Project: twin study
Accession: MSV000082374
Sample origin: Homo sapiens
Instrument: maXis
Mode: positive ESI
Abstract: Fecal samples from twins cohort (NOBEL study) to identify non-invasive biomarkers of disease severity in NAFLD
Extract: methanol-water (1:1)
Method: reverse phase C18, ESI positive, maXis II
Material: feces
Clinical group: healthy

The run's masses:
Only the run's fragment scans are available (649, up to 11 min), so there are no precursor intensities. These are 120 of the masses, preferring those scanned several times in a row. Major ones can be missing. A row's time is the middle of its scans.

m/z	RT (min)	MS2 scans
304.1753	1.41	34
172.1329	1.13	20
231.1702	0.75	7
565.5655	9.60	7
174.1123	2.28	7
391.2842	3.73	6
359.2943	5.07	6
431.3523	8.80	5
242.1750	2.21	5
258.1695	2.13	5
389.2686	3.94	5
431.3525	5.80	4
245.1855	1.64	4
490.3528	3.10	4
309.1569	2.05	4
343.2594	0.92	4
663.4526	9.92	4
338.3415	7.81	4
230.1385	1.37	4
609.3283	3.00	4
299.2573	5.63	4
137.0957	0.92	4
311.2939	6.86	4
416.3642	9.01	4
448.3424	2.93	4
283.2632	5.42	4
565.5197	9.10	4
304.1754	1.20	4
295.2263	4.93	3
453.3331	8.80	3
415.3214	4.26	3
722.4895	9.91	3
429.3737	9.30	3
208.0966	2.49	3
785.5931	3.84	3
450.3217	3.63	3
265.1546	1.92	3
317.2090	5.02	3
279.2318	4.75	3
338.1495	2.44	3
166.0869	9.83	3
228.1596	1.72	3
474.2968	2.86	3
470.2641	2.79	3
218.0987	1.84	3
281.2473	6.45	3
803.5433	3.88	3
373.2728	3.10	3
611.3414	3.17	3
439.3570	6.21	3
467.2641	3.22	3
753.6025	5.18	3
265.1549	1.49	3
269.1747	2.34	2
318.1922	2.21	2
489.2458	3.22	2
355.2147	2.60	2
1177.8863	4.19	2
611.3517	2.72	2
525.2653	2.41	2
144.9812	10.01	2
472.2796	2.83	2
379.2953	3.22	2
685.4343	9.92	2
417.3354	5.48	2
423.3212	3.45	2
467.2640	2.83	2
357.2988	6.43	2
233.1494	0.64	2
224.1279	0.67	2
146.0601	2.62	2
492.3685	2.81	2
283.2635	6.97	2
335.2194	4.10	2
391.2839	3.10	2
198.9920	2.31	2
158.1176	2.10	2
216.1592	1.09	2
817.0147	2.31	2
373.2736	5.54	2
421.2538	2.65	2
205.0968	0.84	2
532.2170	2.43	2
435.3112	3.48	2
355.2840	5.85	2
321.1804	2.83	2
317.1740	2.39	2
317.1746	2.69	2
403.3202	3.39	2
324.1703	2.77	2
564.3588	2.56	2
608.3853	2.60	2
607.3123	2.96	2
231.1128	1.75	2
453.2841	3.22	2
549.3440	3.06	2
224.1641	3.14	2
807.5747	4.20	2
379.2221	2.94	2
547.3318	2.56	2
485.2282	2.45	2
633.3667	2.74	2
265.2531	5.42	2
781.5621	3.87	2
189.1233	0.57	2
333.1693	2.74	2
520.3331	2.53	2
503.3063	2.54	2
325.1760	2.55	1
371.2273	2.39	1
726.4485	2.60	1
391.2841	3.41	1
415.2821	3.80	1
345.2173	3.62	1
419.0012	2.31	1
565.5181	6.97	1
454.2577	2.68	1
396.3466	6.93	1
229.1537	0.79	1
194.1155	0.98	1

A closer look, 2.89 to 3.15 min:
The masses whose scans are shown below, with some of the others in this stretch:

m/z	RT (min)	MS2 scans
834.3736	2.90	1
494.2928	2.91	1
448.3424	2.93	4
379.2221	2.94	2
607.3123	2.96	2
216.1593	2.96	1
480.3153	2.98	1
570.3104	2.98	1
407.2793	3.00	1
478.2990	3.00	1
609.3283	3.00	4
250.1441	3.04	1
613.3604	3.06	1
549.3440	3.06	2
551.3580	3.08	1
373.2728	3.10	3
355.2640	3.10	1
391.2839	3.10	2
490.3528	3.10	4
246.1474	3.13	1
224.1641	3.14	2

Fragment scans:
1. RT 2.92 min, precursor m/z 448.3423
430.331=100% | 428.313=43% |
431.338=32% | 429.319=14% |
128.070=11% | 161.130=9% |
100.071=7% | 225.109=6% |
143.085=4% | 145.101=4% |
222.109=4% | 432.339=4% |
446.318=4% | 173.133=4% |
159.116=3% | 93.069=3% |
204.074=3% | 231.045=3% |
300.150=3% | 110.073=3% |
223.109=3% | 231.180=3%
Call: The ion is C27H46NO4+. Confidence 1.00. Class: Steroids and steroid derivatives.
Fragment ions: 128.070 C6H10NO2+ | 143.085 C11H11+ | 145.101 C11H13+ | 430.331 C27H44NO3+ loss of H2O | 431.338 C27H45NO3+•

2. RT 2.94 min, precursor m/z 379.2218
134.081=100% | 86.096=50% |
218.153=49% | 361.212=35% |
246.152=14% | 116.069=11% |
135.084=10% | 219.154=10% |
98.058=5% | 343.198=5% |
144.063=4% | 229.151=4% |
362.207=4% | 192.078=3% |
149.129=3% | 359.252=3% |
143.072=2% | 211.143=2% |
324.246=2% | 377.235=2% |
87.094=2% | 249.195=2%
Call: Likely formula C20H30N2O5 ([M+H]+, ion C20H31N2O5+). Confidence 0.95. Class: Carboxylic acids and derivatives.
Fragment ions: 86.096 C5H12N+ | 134.081 C5H12NO3+ | 218.153 C14H20NO+ | 361.212 C20H29N2O4+ loss of H2O

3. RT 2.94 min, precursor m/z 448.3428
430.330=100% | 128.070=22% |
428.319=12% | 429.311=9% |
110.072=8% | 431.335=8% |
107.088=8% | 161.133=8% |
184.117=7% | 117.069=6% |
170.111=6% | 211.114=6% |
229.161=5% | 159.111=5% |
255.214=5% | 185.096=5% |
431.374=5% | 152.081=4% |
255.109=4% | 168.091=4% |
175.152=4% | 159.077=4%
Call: The ion is C27H46NO4+. Confidence 0.94. Class: Steroids and steroid derivatives.
Fragment ions: 117.069 C9H9+ | 128.070 C6H10NO2+ | 185.096 C13H13O+ | 430.330 C27H44NO3+ loss of H2O

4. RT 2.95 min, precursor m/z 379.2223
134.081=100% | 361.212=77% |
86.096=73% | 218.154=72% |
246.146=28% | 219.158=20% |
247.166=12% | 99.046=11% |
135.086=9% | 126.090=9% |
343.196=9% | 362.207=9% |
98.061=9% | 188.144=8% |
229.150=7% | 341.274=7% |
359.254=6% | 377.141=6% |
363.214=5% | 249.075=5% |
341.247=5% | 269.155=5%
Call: Likely formula C20H30N2O5 ([M+H]+, ion C20H31N2O5+). Confidence 0.92. Class: Carboxylic acids and derivatives.
Fragment ions: 86.096 C5H12N+ | 134.081 C5H12NO3+ | 188.144 C13H18N+ | 218.154 C14H20NO+ | 247.166 C11H23N2O4+ | 249.075 C13H13O5+ | 361.212 C20H29N2O4+ loss of H2O

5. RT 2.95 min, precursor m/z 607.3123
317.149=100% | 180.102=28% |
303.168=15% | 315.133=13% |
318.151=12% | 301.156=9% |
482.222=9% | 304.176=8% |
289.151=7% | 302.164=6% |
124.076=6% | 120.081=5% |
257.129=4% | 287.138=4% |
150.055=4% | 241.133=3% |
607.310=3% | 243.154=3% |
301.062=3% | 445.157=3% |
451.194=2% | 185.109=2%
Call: Likely formula C33H42N4O7 ([M+H]+, ion C33H43N4O7+). Confidence 0.95. Class: Tetrapyrroles and derivatives.
Fragment ions: 120.081 C8H10N+ | 124.076 C7H10NO+ | 180.102 C10H14NO2+ | 257.129 C15H17N2O2+ | 289.151 C11H21N4O5+ | 301.156 C17H21N2O3+ | 302.164 C20H20N3+ | 304.176 C14H26NO6+ | 315.133 C17H19N2O4+ | 317.149 C17H21N2O4+ | 607.310 precursor
Structure candidates for C33H42N4O7 [M+H]+, most likely first: C=CC1=C(C)C(Cc2[nH]c(Cc3[nH]c(C=C4NC(=O)C(C)C4CC)c(C)c3CCC(=O)O)c(CC(O)C(=O)O)c2C)NC1=O: 0.08 | C=CC1=C(C)C(Cc2[nH]c(Cc3[nH]c(C=C4NC(=O)C(C)C4CCO)c(C)c3CCC(=O)O)c(CCC(=O)O)c2C)NC1=O: 0.04 | C=CC1=C(C)C(Cc2[nH]c(Cc3[nH]c(C=C4NC(=O)C(C)C4C(C)O)c(C)c3CCC(=O)O)c(CCC(=O)O)c2C)NC1=O: 0.04 | CC=C1C(=O)NC(Cc2[nH]c(Cc3[nH]c(C=C4NC(=O)C(C)C4CC)c(C)c3CCC(=O)O)c(CCC(=O)O)c2C)C1=CO: 0.03 | other: 0.81

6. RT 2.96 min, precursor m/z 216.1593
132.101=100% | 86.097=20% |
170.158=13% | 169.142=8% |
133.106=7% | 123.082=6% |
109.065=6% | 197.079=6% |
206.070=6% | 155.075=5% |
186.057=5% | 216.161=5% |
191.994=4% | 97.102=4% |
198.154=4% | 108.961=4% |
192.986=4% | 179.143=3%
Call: Likely formula C11H21NO3 ([M+H]+, ion C11H22NO3+). Confidence 0.93. Class: Carboxylic acids and derivatives. This scan alone may not settle the call.
Fragment ions: 86.097 C5H12N+ | 97.102 C7H13+ | 109.065 C7H9O+ | 132.101 C6H14NO2+ loss of C5H8O | 216.161 precursor

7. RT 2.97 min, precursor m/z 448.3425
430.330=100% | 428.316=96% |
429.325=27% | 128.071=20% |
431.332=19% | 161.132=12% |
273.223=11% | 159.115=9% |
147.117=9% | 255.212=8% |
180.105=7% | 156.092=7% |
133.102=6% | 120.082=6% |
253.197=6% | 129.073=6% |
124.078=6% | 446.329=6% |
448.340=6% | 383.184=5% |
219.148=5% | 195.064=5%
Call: The ion is C27H46NO4+. Confidence 1.00. Class: Steroids and steroid derivatives.
Fragment ions: 128.071 C6H10NO2+ | 133.102 C10H13+ | 147.117 C11H15+ | 161.132 C12H17+ | 195.064 C10H11O4+ | 429.325 C27H43NO3+• | 430.330 C27H44NO3+ loss of H2O | 448.340 precursor

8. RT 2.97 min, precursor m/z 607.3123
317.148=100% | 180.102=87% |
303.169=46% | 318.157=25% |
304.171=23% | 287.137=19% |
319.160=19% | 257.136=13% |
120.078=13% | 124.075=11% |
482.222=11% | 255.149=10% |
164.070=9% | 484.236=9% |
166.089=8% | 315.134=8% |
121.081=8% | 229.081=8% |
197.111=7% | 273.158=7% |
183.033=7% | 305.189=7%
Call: Tentative composition C33H43N4O7+. Confidence 0.79. Class: Tetrapyrroles and derivatives.
Fragment ions: 124.075 C7H10NO+ | 164.070 C9H10NO2+ | 180.102 C10H14NO2+ | 229.081 C9H13N2O5+ | 255.149 C16H19N2O+ | 257.136 C11H19N3O4+• | 273.158 C16H21N2O2+ | 287.137 C16H19N2O3+ | 303.169 C17H23N2O3+ | 305.189 C22H25O+ | 315.134 C17H19N2O4+ | 317.148 C17H21N2O4+ | 318.157 C17H22N2O4+• | 319.160 C12H23N4O6+
Structure candidates for C33H42N4O7 [M+H]+, most likely first: CCC1=C(C)C(Cc2[nH]c(Cc3[nH]c(C=C4NC(=O)C(C)C4CC)c(C)c3CCC(=O)O)c(CCC(=O)O)c2CO)=NC1=O: 0.08 | CCC1=C(C)C(Cc2[nH]c(Cc3[nH]c(C=C4NC(=O)C(C)C4CC)c(C)c3CCC(=O)O)c(CC(O)C(=O)O)c2C)=NC1=O: 0.03 | other: 0.89

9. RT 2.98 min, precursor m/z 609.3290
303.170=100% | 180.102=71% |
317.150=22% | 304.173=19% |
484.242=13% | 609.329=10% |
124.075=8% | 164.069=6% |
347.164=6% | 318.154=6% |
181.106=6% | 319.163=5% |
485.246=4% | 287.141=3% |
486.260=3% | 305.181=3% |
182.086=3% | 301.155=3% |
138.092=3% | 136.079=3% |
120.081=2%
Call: Likely formula C33H44N4O7 ([M+H]+, ion C33H45N4O7+). Confidence 0.84. Class: Tetrapyrroles and derivatives.
Fragment ions: 124.075 C7H10NO+ | 180.102 C10H14NO2+ | 303.170 C17H23N2O3+ | 317.150 C17H21N2O4+ | 319.163 C17H23N2O4+ | 347.164 C23H23O3+ | 484.242 C26H34N3O6+ | 609.329 precursor

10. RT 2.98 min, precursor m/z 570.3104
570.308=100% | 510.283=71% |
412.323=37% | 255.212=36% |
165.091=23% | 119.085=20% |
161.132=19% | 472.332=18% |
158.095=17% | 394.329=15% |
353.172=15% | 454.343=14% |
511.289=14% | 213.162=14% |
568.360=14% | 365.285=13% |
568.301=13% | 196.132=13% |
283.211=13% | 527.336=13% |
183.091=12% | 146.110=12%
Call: The ion is C29H48NO8S+. This scan alone may not settle the call.

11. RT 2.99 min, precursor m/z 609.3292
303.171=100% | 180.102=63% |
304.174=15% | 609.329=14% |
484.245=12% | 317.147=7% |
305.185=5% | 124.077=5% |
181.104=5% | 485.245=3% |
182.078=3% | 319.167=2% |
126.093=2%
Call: Likely formula C33H44N4O7 ([M+H]+, ion C33H45N4O7+). Confidence 0.81. Class: Tetrapyrroles and derivatives. This scan alone may not settle the call.
Fragment ions: 180.102 C10H14NO2+ | 303.171 C17H23N2O3+ | 305.185 C17H25N2O3+ | 609.329 precursor
Structure candidates for C33H44N4O7 [M+H]+, most likely first: CCC1=C(C)C(Cc2[nH]c(Cc3[nH]c(CC4NC(=O)C(C)=C4CCO)c(C)c3CCC(=O)O)c(CCC(=O)O)c2C)NC1=O: 0.25 | CC=C1C(=O)NC(Cc2[nH]c(Cc3[nH]c(=CC4NC(=O)C(C)C4CC)c(=CO)c3CCC(=O)O)c(CCC(=O)O)c2C)C1C: 0.03 | CCC1C(=O)NC(Cc2[nH]c(Cc3[nH]c(C=C4NC(=O)C(C)C4CC)c(C)c3CCC(=O)O)c(CCC(=O)O)c2C)C1=CO: 0.03 | other: 0.69

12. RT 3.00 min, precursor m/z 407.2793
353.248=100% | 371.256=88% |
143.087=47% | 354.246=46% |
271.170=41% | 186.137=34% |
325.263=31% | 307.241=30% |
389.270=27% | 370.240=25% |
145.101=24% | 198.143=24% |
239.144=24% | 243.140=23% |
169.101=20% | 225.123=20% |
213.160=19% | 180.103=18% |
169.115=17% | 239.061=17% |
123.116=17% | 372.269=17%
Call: Likely formula C24H38O5 ([M+H]+, ion C24H39O5+). Some main peaks are unassigned, so the spectrum may be mixed.

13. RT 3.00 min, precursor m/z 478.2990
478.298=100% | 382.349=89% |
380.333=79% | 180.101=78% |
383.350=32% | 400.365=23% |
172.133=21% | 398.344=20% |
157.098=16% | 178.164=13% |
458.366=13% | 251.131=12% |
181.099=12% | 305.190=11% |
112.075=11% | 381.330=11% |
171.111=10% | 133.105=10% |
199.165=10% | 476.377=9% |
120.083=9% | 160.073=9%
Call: Tentative composition C27H44NO4S+. This scan alone may not settle the call.

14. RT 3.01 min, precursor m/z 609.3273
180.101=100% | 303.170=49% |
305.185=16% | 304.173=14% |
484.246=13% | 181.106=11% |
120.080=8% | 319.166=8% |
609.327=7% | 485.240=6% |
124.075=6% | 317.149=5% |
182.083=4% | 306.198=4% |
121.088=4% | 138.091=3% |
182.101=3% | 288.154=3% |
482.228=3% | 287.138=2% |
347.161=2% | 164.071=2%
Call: Likely formula C33H44N4O7 ([M+H]+, ion C33H45N4O7+). Confidence 0.83. Class: Tetrapyrroles and derivatives.
Fragment ions: 120.080 C8H10N+ | 124.075 C7H10NO+ | 180.101 C10H14NO2+ | 303.170 C17H23N2O3+ | 305.185 C17H25N2O3+ | 317.149 C17H21N2O4+ | 319.166 C17H23N2O4+ | 609.327 precursor

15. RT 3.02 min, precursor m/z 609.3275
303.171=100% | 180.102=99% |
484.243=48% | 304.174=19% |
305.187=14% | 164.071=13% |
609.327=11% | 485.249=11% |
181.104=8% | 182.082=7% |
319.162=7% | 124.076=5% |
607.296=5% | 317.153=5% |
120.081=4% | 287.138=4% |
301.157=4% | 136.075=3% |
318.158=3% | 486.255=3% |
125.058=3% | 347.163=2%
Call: Likely formula C33H44N4O7 ([M+H]+, ion C33H45N4O7+). Confidence 0.83. Class: Tetrapyrroles and derivatives.
Fragment ions: 120.081 C8H10N+ | 124.076 C7H10NO+ | 164.071 C9H10NO2+ | 180.102 C10H14NO2+ | 303.171 C17H23N2O3+ | 305.187 C17H25N2O3+ | 317.153 C22H21O2+ | 484.243 C26H34N3O6+ | 609.327 precursor

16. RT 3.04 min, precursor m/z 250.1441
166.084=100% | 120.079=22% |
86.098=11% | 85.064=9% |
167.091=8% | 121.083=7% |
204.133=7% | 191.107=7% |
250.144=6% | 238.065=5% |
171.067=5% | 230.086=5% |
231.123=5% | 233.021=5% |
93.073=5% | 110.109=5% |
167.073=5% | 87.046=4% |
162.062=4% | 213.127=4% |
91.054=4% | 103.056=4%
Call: The ion is C14H20NO3+. This scan alone may not settle the call. Some main peaks are unassigned, so the spectrum may be mixed.

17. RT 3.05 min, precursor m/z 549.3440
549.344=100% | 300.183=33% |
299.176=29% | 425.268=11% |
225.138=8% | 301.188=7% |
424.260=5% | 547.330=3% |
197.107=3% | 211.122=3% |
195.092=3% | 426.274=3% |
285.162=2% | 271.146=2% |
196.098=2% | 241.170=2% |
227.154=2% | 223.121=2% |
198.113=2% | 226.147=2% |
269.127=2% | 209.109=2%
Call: Likely formula C32H44N4O4 ([M+H]+, ion C32H45N4O4+). Confidence 0.85. Class: Tetrapyrroles and derivatives. This scan alone may not settle the call.
Fragment ions: 195.092 C13H11N2+ | 197.107 C13H13N2+ | 198.113 C10H16NO3+ | 211.122 C14H15N2+ | 225.138 C15H17N2+ | 227.154 C15H19N2+ | 241.170 C16H21N2+ | 269.127 C16H17N2O2+ | 285.162 C22H21+ | 299.176 C18H23N2O2+ | 300.183 C18H24N2O2+• | 425.268 C27H37O4+ | 549.344 precursor

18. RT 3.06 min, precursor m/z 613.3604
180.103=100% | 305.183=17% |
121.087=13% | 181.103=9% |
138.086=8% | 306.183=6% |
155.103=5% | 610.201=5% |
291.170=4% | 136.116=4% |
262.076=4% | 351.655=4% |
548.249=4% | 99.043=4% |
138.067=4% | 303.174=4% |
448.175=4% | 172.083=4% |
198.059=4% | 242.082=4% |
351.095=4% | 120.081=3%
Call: Tentative composition C33H49N4O7+. This scan alone may not settle the call.

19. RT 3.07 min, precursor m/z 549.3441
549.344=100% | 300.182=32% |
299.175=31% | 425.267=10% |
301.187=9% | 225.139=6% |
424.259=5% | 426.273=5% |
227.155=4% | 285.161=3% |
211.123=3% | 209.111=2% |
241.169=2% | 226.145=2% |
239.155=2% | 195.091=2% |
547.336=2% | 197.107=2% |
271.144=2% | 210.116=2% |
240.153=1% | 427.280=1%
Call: Likely formula C32H44N4O4 ([M+H]+, ion C32H45N4O4+). Confidence 0.86. Class: Tetrapyrroles and derivatives. This scan alone may not settle the call.
Fragment ions: 195.091 C13H11N2+ | 197.107 C13H13N2+ | 211.123 C14H15N2+ | 225.139 C15H17N2+ | 227.155 C15H19N2+ | 239.155 C16H19N2+ | 241.169 C16H21N2+ | 271.144 C16H19N2O2+ | 299.175 C18H23N2O2+ | 300.182 C18H24N2O2+• | 424.259 C25H34N3O3+ | 425.267 C27H37O4+ | 549.344 precursor

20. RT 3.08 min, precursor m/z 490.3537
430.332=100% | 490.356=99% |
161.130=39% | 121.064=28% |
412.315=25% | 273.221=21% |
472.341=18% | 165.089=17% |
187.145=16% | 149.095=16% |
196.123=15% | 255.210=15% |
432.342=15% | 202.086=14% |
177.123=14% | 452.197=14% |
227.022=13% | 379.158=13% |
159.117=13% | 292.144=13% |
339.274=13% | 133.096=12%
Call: Losses from the precursor: H2O to 472.341, C2H4O2 to 430.332. Low-mass fragments fit 159.117 C12H15+, 133.096 C5H13N2O2+.

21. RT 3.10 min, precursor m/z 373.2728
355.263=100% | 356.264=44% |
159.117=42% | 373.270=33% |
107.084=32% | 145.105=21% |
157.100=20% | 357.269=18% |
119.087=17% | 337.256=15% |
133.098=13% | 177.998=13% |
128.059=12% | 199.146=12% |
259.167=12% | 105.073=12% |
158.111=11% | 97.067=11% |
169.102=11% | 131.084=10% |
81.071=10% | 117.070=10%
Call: The ion is C24H37O3+.

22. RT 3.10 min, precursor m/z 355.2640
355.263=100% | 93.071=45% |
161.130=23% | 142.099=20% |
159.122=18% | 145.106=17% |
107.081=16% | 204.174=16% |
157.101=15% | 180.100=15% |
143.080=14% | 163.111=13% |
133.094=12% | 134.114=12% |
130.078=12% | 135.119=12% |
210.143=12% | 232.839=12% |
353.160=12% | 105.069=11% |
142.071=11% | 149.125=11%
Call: The ion is C24H35O2+. This scan alone may not settle the call. Some main peaks are unassigned, so the spectrum may be mixed.

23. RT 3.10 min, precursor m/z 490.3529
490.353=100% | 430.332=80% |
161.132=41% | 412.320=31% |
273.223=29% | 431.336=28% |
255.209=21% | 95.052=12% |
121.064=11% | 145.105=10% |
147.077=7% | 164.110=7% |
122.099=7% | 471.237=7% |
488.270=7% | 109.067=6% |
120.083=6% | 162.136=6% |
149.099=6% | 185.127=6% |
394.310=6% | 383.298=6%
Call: The ion is C29H48NO5+. Confidence 0.96. Class: Steroids and steroid derivatives.
Fragment ions: 121.064 C8H9O+ | 161.132 C12H17+ | 255.209 C19H27+ | 394.310 C27H40NO+ | 412.320 C27H42NO2+ loss of C2H6O3 | 430.332 C27H44NO3+ loss of C2H4O2 | 490.353 precursor
Structure candidates for C29H47NO5 [M+H]+, most likely first: CC(=O)OC1CC2C3CCC4C(=O)C(O)CCC4(C)C3CCC2(C)C1C(C)C1NCC(C)CC1O: 0.11 | CC(=O)OC1CC(CO)CNC12OC1CC3C4CCC5CC(O)CCC5(C)C4CCC3(C)C1C2C (in silico): 0.04 | other: 0.85

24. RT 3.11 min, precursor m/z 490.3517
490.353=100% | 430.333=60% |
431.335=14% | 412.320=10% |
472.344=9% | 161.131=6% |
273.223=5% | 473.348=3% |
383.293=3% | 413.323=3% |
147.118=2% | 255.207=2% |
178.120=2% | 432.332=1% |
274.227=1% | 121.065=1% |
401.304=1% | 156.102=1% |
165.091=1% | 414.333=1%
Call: Likely formula C29H47NO5 ([M+H]+, ion C29H48NO5+). Confidence 0.93. Class: Steroids and steroid derivatives.
Fragment ions: 383.293 C26H39O2+ | 412.320 C27H42NO2+ loss of C2H6O3 | 430.333 C27H44NO3+ loss of C2H4O2 | 490.353 precursor
Structure candidates for C29H47NO5 [M+H]+, most likely first: CC(=O)OC1CC(CO)CNC12OC1CC3C4CCC5CC(O)CCC5(C)C4CCC3(C)C1C2C (in silico): 0.15 | CC(=O)OC1CCC2(C)C(CCC3C2CCC2(C)C3CC3OC4(NCC(CO)CC4O)C(C)C32)C1 (in silico): 0.03 | other: 0.82

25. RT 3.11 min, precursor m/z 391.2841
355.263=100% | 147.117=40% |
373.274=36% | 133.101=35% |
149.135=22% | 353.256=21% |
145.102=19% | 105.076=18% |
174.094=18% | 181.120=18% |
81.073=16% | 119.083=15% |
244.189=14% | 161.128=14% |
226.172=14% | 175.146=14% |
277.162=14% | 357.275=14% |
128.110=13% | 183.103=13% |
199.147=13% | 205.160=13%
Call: The ion is C24H39O4+. Some main peaks are unassigned, so the spectrum may be mixed.

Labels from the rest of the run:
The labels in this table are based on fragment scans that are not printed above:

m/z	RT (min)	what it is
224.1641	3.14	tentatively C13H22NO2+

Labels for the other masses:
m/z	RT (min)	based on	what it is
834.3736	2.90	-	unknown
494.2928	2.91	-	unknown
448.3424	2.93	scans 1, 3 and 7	C27H46NO4+
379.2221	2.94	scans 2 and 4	probably C20H30N2O5 [M+H]+
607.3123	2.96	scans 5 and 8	probably C33H42N4O7 [M+H]+
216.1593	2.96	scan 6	probably C11H21NO3 [M+H]+
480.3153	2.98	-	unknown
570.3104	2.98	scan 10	probably C29H48NO8S+
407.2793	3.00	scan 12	probably C24H38O5 [M+H]+ (the spectrum may be mixed)
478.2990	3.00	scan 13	tentatively C27H44NO4S+
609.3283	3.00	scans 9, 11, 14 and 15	probably C33H44N4O7 [M+H]+
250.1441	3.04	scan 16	probably C14H20NO3+ (the spectrum may be mixed)
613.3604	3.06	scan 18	tentatively C33H49N4O7+
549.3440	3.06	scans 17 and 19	probably C32H44N4O4 [M+H]+
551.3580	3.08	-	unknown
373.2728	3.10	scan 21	probably C24H37O3+
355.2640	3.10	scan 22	probably C24H35O2+ (the spectrum may be mixed)
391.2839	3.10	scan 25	probably C24H39O4+ (the spectrum may be mixed)
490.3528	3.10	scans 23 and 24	probably C29H47NO5 [M+H]+
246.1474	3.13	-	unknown